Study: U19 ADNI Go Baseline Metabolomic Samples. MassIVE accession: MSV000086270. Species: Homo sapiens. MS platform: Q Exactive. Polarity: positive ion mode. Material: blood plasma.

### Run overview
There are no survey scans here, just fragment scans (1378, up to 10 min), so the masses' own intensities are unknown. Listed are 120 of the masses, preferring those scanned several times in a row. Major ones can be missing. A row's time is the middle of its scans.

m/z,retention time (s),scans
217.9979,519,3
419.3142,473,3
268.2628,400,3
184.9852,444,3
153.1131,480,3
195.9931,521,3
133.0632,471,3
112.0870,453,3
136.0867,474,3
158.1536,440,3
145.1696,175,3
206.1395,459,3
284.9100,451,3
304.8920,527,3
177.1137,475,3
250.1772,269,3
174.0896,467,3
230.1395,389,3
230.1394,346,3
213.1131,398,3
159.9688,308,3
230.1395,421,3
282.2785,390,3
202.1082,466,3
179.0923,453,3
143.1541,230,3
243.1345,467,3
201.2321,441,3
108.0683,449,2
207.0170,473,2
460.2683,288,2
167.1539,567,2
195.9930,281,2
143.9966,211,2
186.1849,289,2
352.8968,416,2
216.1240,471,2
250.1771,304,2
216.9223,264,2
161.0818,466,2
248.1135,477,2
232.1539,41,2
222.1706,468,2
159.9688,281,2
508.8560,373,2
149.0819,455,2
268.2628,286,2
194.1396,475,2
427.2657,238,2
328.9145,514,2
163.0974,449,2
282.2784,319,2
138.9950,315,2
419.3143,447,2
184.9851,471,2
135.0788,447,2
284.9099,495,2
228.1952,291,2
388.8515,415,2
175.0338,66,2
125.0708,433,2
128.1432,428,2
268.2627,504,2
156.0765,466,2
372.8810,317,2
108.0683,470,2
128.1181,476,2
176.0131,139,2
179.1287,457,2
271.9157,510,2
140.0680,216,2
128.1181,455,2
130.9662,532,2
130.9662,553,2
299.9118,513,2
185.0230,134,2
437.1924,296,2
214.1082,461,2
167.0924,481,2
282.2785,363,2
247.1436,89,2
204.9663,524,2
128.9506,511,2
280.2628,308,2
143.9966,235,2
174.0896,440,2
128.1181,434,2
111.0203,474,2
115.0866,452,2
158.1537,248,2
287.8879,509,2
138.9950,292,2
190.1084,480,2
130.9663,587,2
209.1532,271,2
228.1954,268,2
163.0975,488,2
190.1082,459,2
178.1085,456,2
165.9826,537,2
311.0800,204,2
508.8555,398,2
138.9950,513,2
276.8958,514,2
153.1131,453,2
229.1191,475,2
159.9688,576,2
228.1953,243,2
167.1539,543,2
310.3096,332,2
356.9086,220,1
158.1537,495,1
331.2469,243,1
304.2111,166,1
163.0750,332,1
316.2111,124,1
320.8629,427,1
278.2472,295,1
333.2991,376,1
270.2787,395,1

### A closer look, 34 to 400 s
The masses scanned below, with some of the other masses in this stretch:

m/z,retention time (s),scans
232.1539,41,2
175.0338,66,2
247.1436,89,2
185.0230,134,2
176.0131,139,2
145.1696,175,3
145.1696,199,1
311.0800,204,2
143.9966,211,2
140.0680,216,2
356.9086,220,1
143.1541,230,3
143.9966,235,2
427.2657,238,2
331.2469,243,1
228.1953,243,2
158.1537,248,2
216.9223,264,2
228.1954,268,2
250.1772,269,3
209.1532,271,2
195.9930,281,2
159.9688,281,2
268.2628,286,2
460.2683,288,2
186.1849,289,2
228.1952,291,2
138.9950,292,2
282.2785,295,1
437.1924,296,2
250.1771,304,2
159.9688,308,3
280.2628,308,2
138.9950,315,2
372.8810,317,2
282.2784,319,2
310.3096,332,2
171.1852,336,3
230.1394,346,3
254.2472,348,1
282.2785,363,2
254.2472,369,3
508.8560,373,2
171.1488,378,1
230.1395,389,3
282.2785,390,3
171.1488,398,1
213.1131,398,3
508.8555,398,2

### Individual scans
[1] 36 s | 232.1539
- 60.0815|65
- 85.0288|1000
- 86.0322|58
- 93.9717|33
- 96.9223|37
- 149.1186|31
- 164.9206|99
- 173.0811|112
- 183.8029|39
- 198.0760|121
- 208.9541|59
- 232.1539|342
[M+H]+ of CAR 4:0, C11H21NO4 (rule-based lipid annotation).
Peak formulas, by exact mass: 60.0815 C3H10N+; 85.0288 C4H5O2+; 173.0811 C8H13O4+; 232.1539 precursor

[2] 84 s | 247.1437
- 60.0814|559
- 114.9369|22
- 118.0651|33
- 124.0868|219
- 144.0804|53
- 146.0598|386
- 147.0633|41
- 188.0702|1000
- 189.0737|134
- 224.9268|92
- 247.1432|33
Putatively Hypaphorine (C14H18N2O2, [M+H]+): C[N+](C)(C)C(Cc1c[nH]c2ccccc12)C(=O)[O-]. Class: Organic acids and derivatives / Carboxylic acids and derivatives.
Peak formulas, by exact mass: 60.0814 C3H10N+ protonated trimethylamine; 118.0651 C8H8N+ from *c1c[nH]c2ccccc12; 144.0804 C10H10N+; 146.0598 C9H8NO+; 188.0702 C11H10NO2+; 247.1432 precursor

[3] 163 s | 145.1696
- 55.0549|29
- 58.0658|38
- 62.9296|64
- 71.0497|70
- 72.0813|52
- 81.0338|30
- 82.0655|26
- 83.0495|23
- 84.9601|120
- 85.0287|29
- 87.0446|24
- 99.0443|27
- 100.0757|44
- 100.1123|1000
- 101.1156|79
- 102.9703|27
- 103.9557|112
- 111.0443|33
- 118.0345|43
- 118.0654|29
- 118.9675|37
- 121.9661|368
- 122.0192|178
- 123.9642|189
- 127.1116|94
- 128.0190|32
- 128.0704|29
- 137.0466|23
Ion C8H21N2+, likely [M+H]+ of C8H20N2; structure open. (p = 0.92). Likely class: Organonitrogen compounds.
Ranked candidates for C8H20N2 [M+H]+: N,N'-diethylbutane-1,4-diamine, CCNCCCCNCC (0.28); none of these (0.72)
Peak formulas, by exact mass: 72.0813 C4H10N+; 100.1123 C6H14N+

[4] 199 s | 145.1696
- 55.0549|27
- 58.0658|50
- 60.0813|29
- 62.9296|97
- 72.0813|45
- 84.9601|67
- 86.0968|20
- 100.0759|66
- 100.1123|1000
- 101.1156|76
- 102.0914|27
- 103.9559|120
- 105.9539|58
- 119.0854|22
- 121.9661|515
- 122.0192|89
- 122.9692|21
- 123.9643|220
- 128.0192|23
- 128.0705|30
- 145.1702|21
Ion C8H21N2+, likely [M+H]+ of C8H20N2; structure open. (p = 0.92). Likely class: Organonitrogen compounds.
Ranked candidates for C8H20N2 [M+H]+: N,N'-diethylbutane-1,4-diamine, CCNCCCCNCC (0.28); none of these (0.72)
Peak formulas, by exact mass: 58.0658 C3H8N+; 72.0813 C4H10N+; 100.1123 C6H14N+; 145.1702 precursor

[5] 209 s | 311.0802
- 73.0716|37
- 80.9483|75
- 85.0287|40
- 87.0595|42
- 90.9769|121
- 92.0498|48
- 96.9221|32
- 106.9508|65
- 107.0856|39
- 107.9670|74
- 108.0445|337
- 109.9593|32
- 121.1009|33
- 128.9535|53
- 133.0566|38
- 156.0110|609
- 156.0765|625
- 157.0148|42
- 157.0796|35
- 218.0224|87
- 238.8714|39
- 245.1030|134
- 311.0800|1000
Level 3: C12H14N4O4S | [M+H]+ | Sulfadimethoxine or isomer | COc1cc(NS(=O)(=O)c2ccc(N)cc2)nc(OC)n1 The spectrum does not separate it from Sulfadoxine (COc1ncnc(NS(=O)(=O)c2ccc(N)cc2)c1OC).
Peak formulas, by exact mass: 108.0445 C6H6NO+; 156.0110 C6H6NO2S+; 156.0765 C6H10N3O2+; 218.0224 C6H8N3O4S+; 245.1030 C12H13N4O2+; 311.0800 precursor

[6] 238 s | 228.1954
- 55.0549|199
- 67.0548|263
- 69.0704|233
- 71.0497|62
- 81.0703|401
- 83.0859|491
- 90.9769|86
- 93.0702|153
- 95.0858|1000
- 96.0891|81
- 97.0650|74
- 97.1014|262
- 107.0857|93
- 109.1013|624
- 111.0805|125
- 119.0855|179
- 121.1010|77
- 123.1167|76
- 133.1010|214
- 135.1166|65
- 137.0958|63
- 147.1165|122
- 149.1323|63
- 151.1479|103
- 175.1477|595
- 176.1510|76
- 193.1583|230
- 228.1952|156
The ion is C13H26NO2+. (p = 1.00). Likely class: Fatty Acyls.
Peak formulas, by exact mass: 55.0549 C4H7+; 67.0548 C5H7+; 69.0704 C5H9+; 71.0497 C4H7O+; 81.0703 C6H9+; 83.0859 C6H11+; 93.0702 C7H9+; 95.0858 C7H11+; 97.0650 C6H9O+; 97.1014 C7H13+; 107.0857 C8H11+; 109.1013 C8H13+; 111.0805 C7H11O+; 119.0855 C9H11+; 121.1010 C9H13+; 123.1167 C9H15+; 133.1010 C10H13+; 135.1166 C10H15+; 147.1165 C11H15+; 149.1323 C11H17+; 151.1479 C11H19+; 175.1477 C13H19+; 193.1583 C13H21O+; 228.1952 precursor

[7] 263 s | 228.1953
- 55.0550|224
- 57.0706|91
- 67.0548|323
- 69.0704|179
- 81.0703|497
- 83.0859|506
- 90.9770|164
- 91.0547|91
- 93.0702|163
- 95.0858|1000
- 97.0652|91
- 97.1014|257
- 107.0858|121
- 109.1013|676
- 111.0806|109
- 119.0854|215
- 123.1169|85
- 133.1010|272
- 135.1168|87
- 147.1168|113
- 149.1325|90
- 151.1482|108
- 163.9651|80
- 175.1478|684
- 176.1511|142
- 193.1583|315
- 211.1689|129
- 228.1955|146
The ion is C13H26NO2+. (p = 1.00). Likely class: Fatty Acyls.
Peak formulas, by exact mass: 55.0550 C4H7+; 57.0706 C4H9+; 67.0548 C5H7+; 69.0704 C5H9+; 81.0703 C6H9+; 83.0859 C6H11+; 91.0547 C7H7+; 93.0702 C7H9+; 95.0858 C7H11+; 97.0652 C6H9O+; 97.1014 C7H13+; 107.0858 C8H11+; 109.1013 C8H13+; 111.0806 C7H11O+; 119.0854 C9H11+; 123.1169 C9H15+; 133.1010 C10H13+; 135.1168 C10H15+; 147.1168 C11H15+; 149.1325 C11H17+; 151.1482 C11H19+; 175.1478 C13H19+; 193.1583 C13H21O+; 211.1689 C13H23O2+; 228.1955 precursor

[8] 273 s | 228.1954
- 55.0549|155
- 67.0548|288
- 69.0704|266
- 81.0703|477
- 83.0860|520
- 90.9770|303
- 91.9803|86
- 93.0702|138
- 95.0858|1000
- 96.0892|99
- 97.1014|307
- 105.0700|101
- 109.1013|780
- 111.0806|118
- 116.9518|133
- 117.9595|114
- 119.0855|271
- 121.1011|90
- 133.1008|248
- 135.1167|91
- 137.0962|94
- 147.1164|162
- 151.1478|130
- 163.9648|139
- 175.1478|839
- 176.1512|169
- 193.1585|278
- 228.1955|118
The ion is C13H26NO2+. (p = 1.00). Likely class: Fatty Acyls.
Peak formulas, by exact mass: 55.0549 C4H7+; 67.0548 C5H7+; 69.0704 C5H9+; 81.0703 C6H9+; 83.0860 C6H11+; 93.0702 C7H9+; 95.0858 C7H11+; 97.1014 C7H13+; 105.0700 C8H9+; 109.1013 C8H13+; 111.0806 C7H11O+; 119.0855 C9H11+; 121.1011 C9H13+; 133.1008 C10H13+; 135.1167 C10H15+; 147.1164 C11H15+; 151.1478 C11H19+; 175.1478 C13H19+; 193.1585 C13H21O+; 228.1955 precursor

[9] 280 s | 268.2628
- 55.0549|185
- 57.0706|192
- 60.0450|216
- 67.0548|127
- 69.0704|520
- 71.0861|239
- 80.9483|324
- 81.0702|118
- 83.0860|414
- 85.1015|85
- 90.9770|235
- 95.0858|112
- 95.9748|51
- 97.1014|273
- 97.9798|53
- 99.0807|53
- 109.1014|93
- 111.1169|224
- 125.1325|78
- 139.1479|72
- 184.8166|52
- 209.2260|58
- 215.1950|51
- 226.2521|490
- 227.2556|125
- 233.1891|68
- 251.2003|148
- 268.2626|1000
The ion is C17H34NO+. (p = 0.99).
Peak formulas, by exact mass: 55.0549 C4H7+; 57.0706 C4H9+; 60.0450 C2H6NO+; 67.0548 C5H7+; 69.0704 C5H9+; 71.0861 C5H11+; 81.0702 C6H9+; 83.0860 C6H11+; 85.1015 C6H13+; 95.0858 C7H11+; 97.1014 C7H13+; 99.0807 C6H11O+; 109.1014 C8H13+; 111.1169 C8H15+; 125.1325 C9H17+; 139.1479 C10H19+; 209.2260 C15H29+; 226.2521 C15H32N+; 268.2626 precursor

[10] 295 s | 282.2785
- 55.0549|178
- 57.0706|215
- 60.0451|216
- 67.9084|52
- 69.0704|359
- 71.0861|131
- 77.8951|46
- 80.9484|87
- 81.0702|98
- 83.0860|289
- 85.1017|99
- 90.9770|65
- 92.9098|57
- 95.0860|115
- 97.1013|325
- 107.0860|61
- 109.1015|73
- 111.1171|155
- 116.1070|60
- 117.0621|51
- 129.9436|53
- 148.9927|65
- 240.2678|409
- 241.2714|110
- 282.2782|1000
The ion is C18H36NO+. (p = 1.00).
Ranked candidates: N-[(E)-hexadec-2-enyl]acetamide, CCCCCCCCCCCCCC=CCNC(C)=O as [M+H]+ (0.44); N-[(2S,3R)-3-hydroxyhexadecan-2-yl]acetamide, CCCCCCCCCCCCCC(O)C(C)NC(C)=O as [M+H-H2O]+ (0.08); none of these (0.48)
Peak formulas, by exact mass: 55.0549 C4H7+; 57.0706 C4H9+; 60.0451 C2H6NO+; 69.0704 C5H9+; 71.0861 C5H11+; 81.0702 C6H9+; 83.0860 C6H11+; 85.1017 C6H13+; 95.0860 C7H11+; 97.1013 C7H13+; 107.0860 C8H11+; 109.1015 C8H13+; 111.1171 C8H15+; 116.1070 C6H14NO+; 240.2678 C16H34N+; 282.2782 precursor

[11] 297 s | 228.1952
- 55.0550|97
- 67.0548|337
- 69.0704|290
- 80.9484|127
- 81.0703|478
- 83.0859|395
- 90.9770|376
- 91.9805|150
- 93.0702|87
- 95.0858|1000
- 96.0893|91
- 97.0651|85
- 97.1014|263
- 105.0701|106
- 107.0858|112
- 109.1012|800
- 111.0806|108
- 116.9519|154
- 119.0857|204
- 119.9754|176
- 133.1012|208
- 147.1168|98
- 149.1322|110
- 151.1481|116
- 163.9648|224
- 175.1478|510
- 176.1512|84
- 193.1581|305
The ion is C13H26NO2+. (p = 1.00).
Peak formulas, by exact mass: 55.0550 C4H7+; 67.0548 C5H7+; 69.0704 C5H9+; 81.0703 C6H9+; 83.0859 C6H11+; 93.0702 C7H9+; 95.0858 C7H11+; 97.0651 C6H9O+; 97.1014 C7H13+; 105.0701 C8H9+; 107.0858 C8H11+; 109.1012 C8H13+; 111.0806 C7H11O+; 119.0857 C9H11+; 133.1012 C10H13+; 147.1168 C11H15+; 149.1322 C11H17+; 151.1481 C11H19+; 175.1478 C13H19+; 193.1581 C13H21O+

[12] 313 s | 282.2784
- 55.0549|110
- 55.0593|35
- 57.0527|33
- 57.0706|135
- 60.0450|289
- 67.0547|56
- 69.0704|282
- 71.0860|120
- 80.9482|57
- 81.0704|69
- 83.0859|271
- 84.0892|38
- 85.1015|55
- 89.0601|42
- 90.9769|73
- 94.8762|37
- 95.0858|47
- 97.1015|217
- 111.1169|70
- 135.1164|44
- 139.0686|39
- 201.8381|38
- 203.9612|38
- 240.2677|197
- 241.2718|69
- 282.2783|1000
The ion is C18H36NO+. (p = 1.00).
Ranked candidates: N-[(E)-hexadec-2-enyl]acetamide, CCCCCCCCCCCCCC=CCNC(C)=O as [M+H]+ (0.44); N-[(2S,3R)-3-hydroxyhexadecan-2-yl]acetamide, CCCCCCCCCCCCCC(O)C(C)NC(C)=O as [M+H-H2O]+ (0.08); none of these (0.48)
Peak formulas, by exact mass: 55.0549 C4H7+; 57.0706 C4H9+; 60.0450 C2H6NO+; 67.0547 C5H7+; 69.0704 C5H9+; 71.0860 C5H11+; 81.0704 C6H9+; 83.0859 C6H11+; 85.1015 C6H13+; 95.0858 C7H11+; 97.1015 C7H13+; 111.1169 C8H15+; 135.1164 C10H15+; 240.2677 C16H34N+; 282.2783 precursor

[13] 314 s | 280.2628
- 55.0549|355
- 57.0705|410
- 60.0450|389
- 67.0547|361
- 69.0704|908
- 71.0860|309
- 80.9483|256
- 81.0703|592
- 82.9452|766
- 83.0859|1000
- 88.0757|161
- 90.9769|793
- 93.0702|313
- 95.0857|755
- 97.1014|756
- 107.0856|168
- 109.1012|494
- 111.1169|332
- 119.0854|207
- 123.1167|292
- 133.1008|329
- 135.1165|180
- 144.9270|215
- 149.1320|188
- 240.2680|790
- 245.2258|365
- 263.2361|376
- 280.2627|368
The ion is C18H34NO+. (p = 1.00).
Peak formulas, by exact mass: 55.0549 C4H7+; 57.0705 C4H9+; 60.0450 C2H6NO+; 67.0547 C5H7+; 69.0704 C5H9+; 71.0860 C5H11+; 81.0703 C6H9+; 83.0859 C6H11+; 88.0757 C4H10NO+; 93.0702 C7H9+; 95.0857 C7H11+; 97.1014 C7H13+; 107.0856 C8H11+; 109.1012 C8H13+; 111.1169 C8H15+; 119.0854 C9H11+; 123.1167 C9H15+; 133.1008 C10H13+; 135.1165 C10H15+; 149.1320 C11H17+; 245.2258 C18H29+; 263.2361 C18H31O+; 280.2627 precursor

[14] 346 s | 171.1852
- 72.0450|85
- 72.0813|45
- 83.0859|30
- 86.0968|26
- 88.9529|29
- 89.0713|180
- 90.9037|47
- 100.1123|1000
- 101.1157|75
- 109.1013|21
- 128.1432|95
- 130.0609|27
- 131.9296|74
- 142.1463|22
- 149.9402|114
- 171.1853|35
Ion C10H23N2+, likely [M+H]+ of C10H22N2; structure open. (p = 0.90).
Peak formulas, by exact mass: 72.0813 C4H10N+; 100.1123 C6H14N+; 128.1432 C8H18N+; 171.1853 precursor

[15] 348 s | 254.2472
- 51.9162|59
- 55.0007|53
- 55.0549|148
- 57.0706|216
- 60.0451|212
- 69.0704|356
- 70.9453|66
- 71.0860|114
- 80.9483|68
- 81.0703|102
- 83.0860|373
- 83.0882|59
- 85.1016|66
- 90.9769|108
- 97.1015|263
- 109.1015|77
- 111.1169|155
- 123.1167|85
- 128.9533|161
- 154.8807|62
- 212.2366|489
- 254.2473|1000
The ion is C16H32NO+. (p = 1.00).
Ranked candidates: N-[(Z)-tetradec-9-enyl]acetamide, CCCCC=CCCCCCCCCNC(C)=O as [M+H]+ (0.12); N-(3-hydroxytetradecan-2-yl)acetamide, CCCCCCCCCCCC(O)C(C)NC(C)=O as [M+H-H2O]+ (0.07); none of these (0.81)
Peak formulas, by exact mass: 55.0549 C4H7+; 57.0706 C4H9+; 60.0451 C2H6NO+; 69.0704 C5H9+; 71.0860 C5H11+; 81.0703 C6H9+; 83.0860 C6H11+; 85.1016 C6H13+; 97.1015 C7H13+; 109.1015 C8H13+; 111.1169 C8H15+; 123.1167 C9H15+; 212.2366 C14H30N+; 254.2473 precursor

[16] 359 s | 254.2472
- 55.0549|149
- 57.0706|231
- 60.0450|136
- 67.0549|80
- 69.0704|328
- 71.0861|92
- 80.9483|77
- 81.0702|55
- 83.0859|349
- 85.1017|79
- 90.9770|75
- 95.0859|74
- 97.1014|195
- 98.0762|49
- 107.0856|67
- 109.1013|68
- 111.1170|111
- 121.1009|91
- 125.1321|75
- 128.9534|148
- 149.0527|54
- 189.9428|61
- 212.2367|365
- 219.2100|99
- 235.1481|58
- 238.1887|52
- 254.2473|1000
The ion is C16H32NO+. (p = 1.00).
Ranked candidates: N-[(Z)-tetradec-9-enyl]acetamide, CCCCC=CCCCCCCCCNC(C)=O as [M+H]+ (0.12); N-(3-hydroxytetradecan-2-yl)acetamide, CCCCCCCCCCCC(O)C(C)NC(C)=O as [M+H-H2O]+ (0.07); none of these (0.81)
Peak formulas, by exact mass: 55.0549 C4H7+; 57.0706 C4H9+; 60.0450 C2H6NO+; 67.0549 C5H7+; 69.0704 C5H9+; 71.0861 C5H11+; 81.0702 C6H9+; 83.0859 C6H11+; 85.1017 C6H13+; 95.0859 C7H11+; 97.1014 C7H13+; 107.0856 C8H11+; 109.1013 C8H13+; 111.1170 C8H15+; 121.1009 C9H13+; 125.1321 C9H17+; 212.2367 C14H30N+; 219.2100 C16H27+; 254.2473 precursor

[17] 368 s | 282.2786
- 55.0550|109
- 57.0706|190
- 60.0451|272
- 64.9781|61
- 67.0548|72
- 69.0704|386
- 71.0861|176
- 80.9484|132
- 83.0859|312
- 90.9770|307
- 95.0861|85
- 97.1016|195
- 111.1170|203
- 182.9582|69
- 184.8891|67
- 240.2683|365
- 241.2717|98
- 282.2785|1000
The ion is C18H36NO+. (p = 1.00).
Peak formulas, by exact mass: 55.0550 C4H7+; 57.0706 C4H9+; 60.0451 C2H6NO+; 67.0548 C5H7+; 69.0704 C5H9+; 71.0861 C5H11+; 83.0859 C6H11+; 95.0861 C7H11+; 97.1016 C7H13+; 111.1170 C8H15+; 240.2683 C16H34N+; 282.2785 precursor

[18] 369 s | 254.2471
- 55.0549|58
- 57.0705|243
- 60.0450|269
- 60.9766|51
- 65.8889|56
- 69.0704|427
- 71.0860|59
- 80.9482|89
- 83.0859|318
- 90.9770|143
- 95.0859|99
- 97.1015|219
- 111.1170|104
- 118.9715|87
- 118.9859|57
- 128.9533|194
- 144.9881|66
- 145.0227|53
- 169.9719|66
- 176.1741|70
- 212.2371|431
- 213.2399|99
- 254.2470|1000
The ion is C16H32NO+. (p = 1.00).
Ranked candidates: N-[(Z)-tetradec-9-enyl]acetamide, CCCCC=CCCCCCCCCNC(C)=O as [M+H]+ (0.12); N-(3-hydroxytetradecan-2-yl)acetamide, CCCCCCCCCCCC(O)C(C)NC(C)=O as [M+H-H2O]+ (0.07); none of these (0.81)
Peak formulas, by exact mass: 55.0549 C4H7+; 57.0705 C4H9+; 60.0450 C2H6NO+; 69.0704 C5H9+; 71.0860 C5H11+; 83.0859 C6H11+; 95.0859 C7H11+; 97.1015 C7H13+; 111.1170 C8H15+; 212.2371 C14H30N+; 254.2470 precursor

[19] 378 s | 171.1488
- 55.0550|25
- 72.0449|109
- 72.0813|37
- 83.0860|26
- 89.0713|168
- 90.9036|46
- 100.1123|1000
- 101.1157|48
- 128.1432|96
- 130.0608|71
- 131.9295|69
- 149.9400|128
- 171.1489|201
Ion C9H19N2O+, likely [M+H]+ of C9H18N2O; structure open. (p = 0.90).
Ranked candidates for C9H18N2O [M+H]+: 2-amino-N-cyclohexylpropanamide, CC(N)C(=O)NC1CCCCC1 (0.21); none of these (0.79)
Peak formulas, by exact mass: 72.0449 C3H6NO+; 89.0713 C3H9N2O+; 100.1123 C6H14N+; 128.1432 C8H18N+; 171.1489 precursor

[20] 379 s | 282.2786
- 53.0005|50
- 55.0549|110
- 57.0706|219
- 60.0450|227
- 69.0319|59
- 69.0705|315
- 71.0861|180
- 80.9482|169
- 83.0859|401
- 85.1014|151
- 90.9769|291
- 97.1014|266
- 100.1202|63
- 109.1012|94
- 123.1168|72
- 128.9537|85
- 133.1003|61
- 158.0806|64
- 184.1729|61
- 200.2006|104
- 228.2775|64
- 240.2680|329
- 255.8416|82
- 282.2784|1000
The ion is C18H36NO+. (p = 1.00).
Ranked candidates: CCCCCCC=CCCCCCCCCNC(C)=O as [M+H]+ (in silico) (0.08); N-[(2S,3R)-3-hydroxyhexadecan-2-yl]acetamide, CCCCCCCCCCCCCC(O)C(C)NC(C)=O as [M+H-H2O]+ (0.04); none of these (0.88)
Peak formulas, by exact mass: 55.0549 C4H7+; 57.0706 C4H9+; 60.0450 C2H6NO+; 69.0705 C5H9+; 71.0861 C5H11+; 83.0859 C6H11+; 85.1014 C6H13+; 97.1014 C7H13+; 109.1012 C8H13+; 123.1168 C9H15+; 133.1003 C10H13+; 200.2006 C12H26NO+; 240.2680 C16H34N+; 282.2784 precursor

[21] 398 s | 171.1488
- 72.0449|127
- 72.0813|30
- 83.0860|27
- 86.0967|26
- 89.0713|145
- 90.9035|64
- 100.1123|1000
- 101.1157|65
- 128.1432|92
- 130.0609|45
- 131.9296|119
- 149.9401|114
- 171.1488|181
Ion C9H19N2O+, likely [M+H]+ of C9H18N2O; structure open. (p = 0.90).
Ranked candidates for C9H18N2O [M+H]+: 2-amino-N-cyclohexylpropanamide, CC(N)C(=O)NC1CCCCC1 (0.21); none of these (0.79)
Peak formulas, by exact mass: 72.0449 C3H6NO+; 89.0713 C3H9N2O+; 100.1123 C6H14N+; 128.1432 C8H18N+; 171.1488 precursor

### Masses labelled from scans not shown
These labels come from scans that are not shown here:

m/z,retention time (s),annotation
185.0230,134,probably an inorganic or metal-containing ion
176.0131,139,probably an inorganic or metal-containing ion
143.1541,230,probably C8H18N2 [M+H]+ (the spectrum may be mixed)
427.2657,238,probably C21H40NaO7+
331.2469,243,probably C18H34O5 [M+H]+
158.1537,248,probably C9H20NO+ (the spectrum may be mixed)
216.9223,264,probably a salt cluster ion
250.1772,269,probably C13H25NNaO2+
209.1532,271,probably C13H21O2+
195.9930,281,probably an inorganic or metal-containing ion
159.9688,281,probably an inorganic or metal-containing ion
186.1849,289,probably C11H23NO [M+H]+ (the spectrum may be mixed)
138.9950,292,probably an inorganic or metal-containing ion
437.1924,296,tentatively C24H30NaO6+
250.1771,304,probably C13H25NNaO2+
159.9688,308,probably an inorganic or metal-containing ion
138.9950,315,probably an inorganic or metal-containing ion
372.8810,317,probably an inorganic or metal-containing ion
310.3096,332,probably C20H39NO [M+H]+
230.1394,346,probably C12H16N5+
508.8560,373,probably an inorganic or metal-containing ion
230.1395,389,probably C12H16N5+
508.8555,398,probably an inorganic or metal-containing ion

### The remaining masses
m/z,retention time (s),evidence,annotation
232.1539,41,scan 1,"CAR 4:0, C11H21NO4 [M+H]+"
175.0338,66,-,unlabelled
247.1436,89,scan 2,"putatively Hypaphorine, C14H18N2O2 [M+H]+"
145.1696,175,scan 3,probably C8H20N2 [M+H]+
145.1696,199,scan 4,probably C8H20N2 [M+H]+
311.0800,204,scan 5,"tentatively Sulfadimethoxine or an isomer, C12H14N4O4S [M+H]+, often an added standard"
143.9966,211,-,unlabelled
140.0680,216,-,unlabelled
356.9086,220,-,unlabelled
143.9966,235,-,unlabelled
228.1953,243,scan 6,C13H26NO2+
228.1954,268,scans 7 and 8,C13H26NO2+
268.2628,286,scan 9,C17H34NO+
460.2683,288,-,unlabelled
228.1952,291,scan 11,C13H26NO2+
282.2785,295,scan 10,C18H36NO+
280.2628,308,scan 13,C18H34NO+
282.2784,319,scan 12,C18H36NO+
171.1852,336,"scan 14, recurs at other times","probably C10H22N2 [M+H]+ (perhaps background, or a peak's tail)"
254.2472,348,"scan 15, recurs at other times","C16H32NO+ (perhaps background, or a peak's tail)"
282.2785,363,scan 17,C18H36NO+
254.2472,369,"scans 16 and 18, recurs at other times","C16H32NO+ (perhaps background, or a peak's tail)"
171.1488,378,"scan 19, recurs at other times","probably C9H18N2O [M+H]+ (perhaps background, or a peak's tail)"
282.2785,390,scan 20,C18H36NO+
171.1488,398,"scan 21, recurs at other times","probably C9H18N2O [M+H]+ (perhaps background, or a peak's tail)"
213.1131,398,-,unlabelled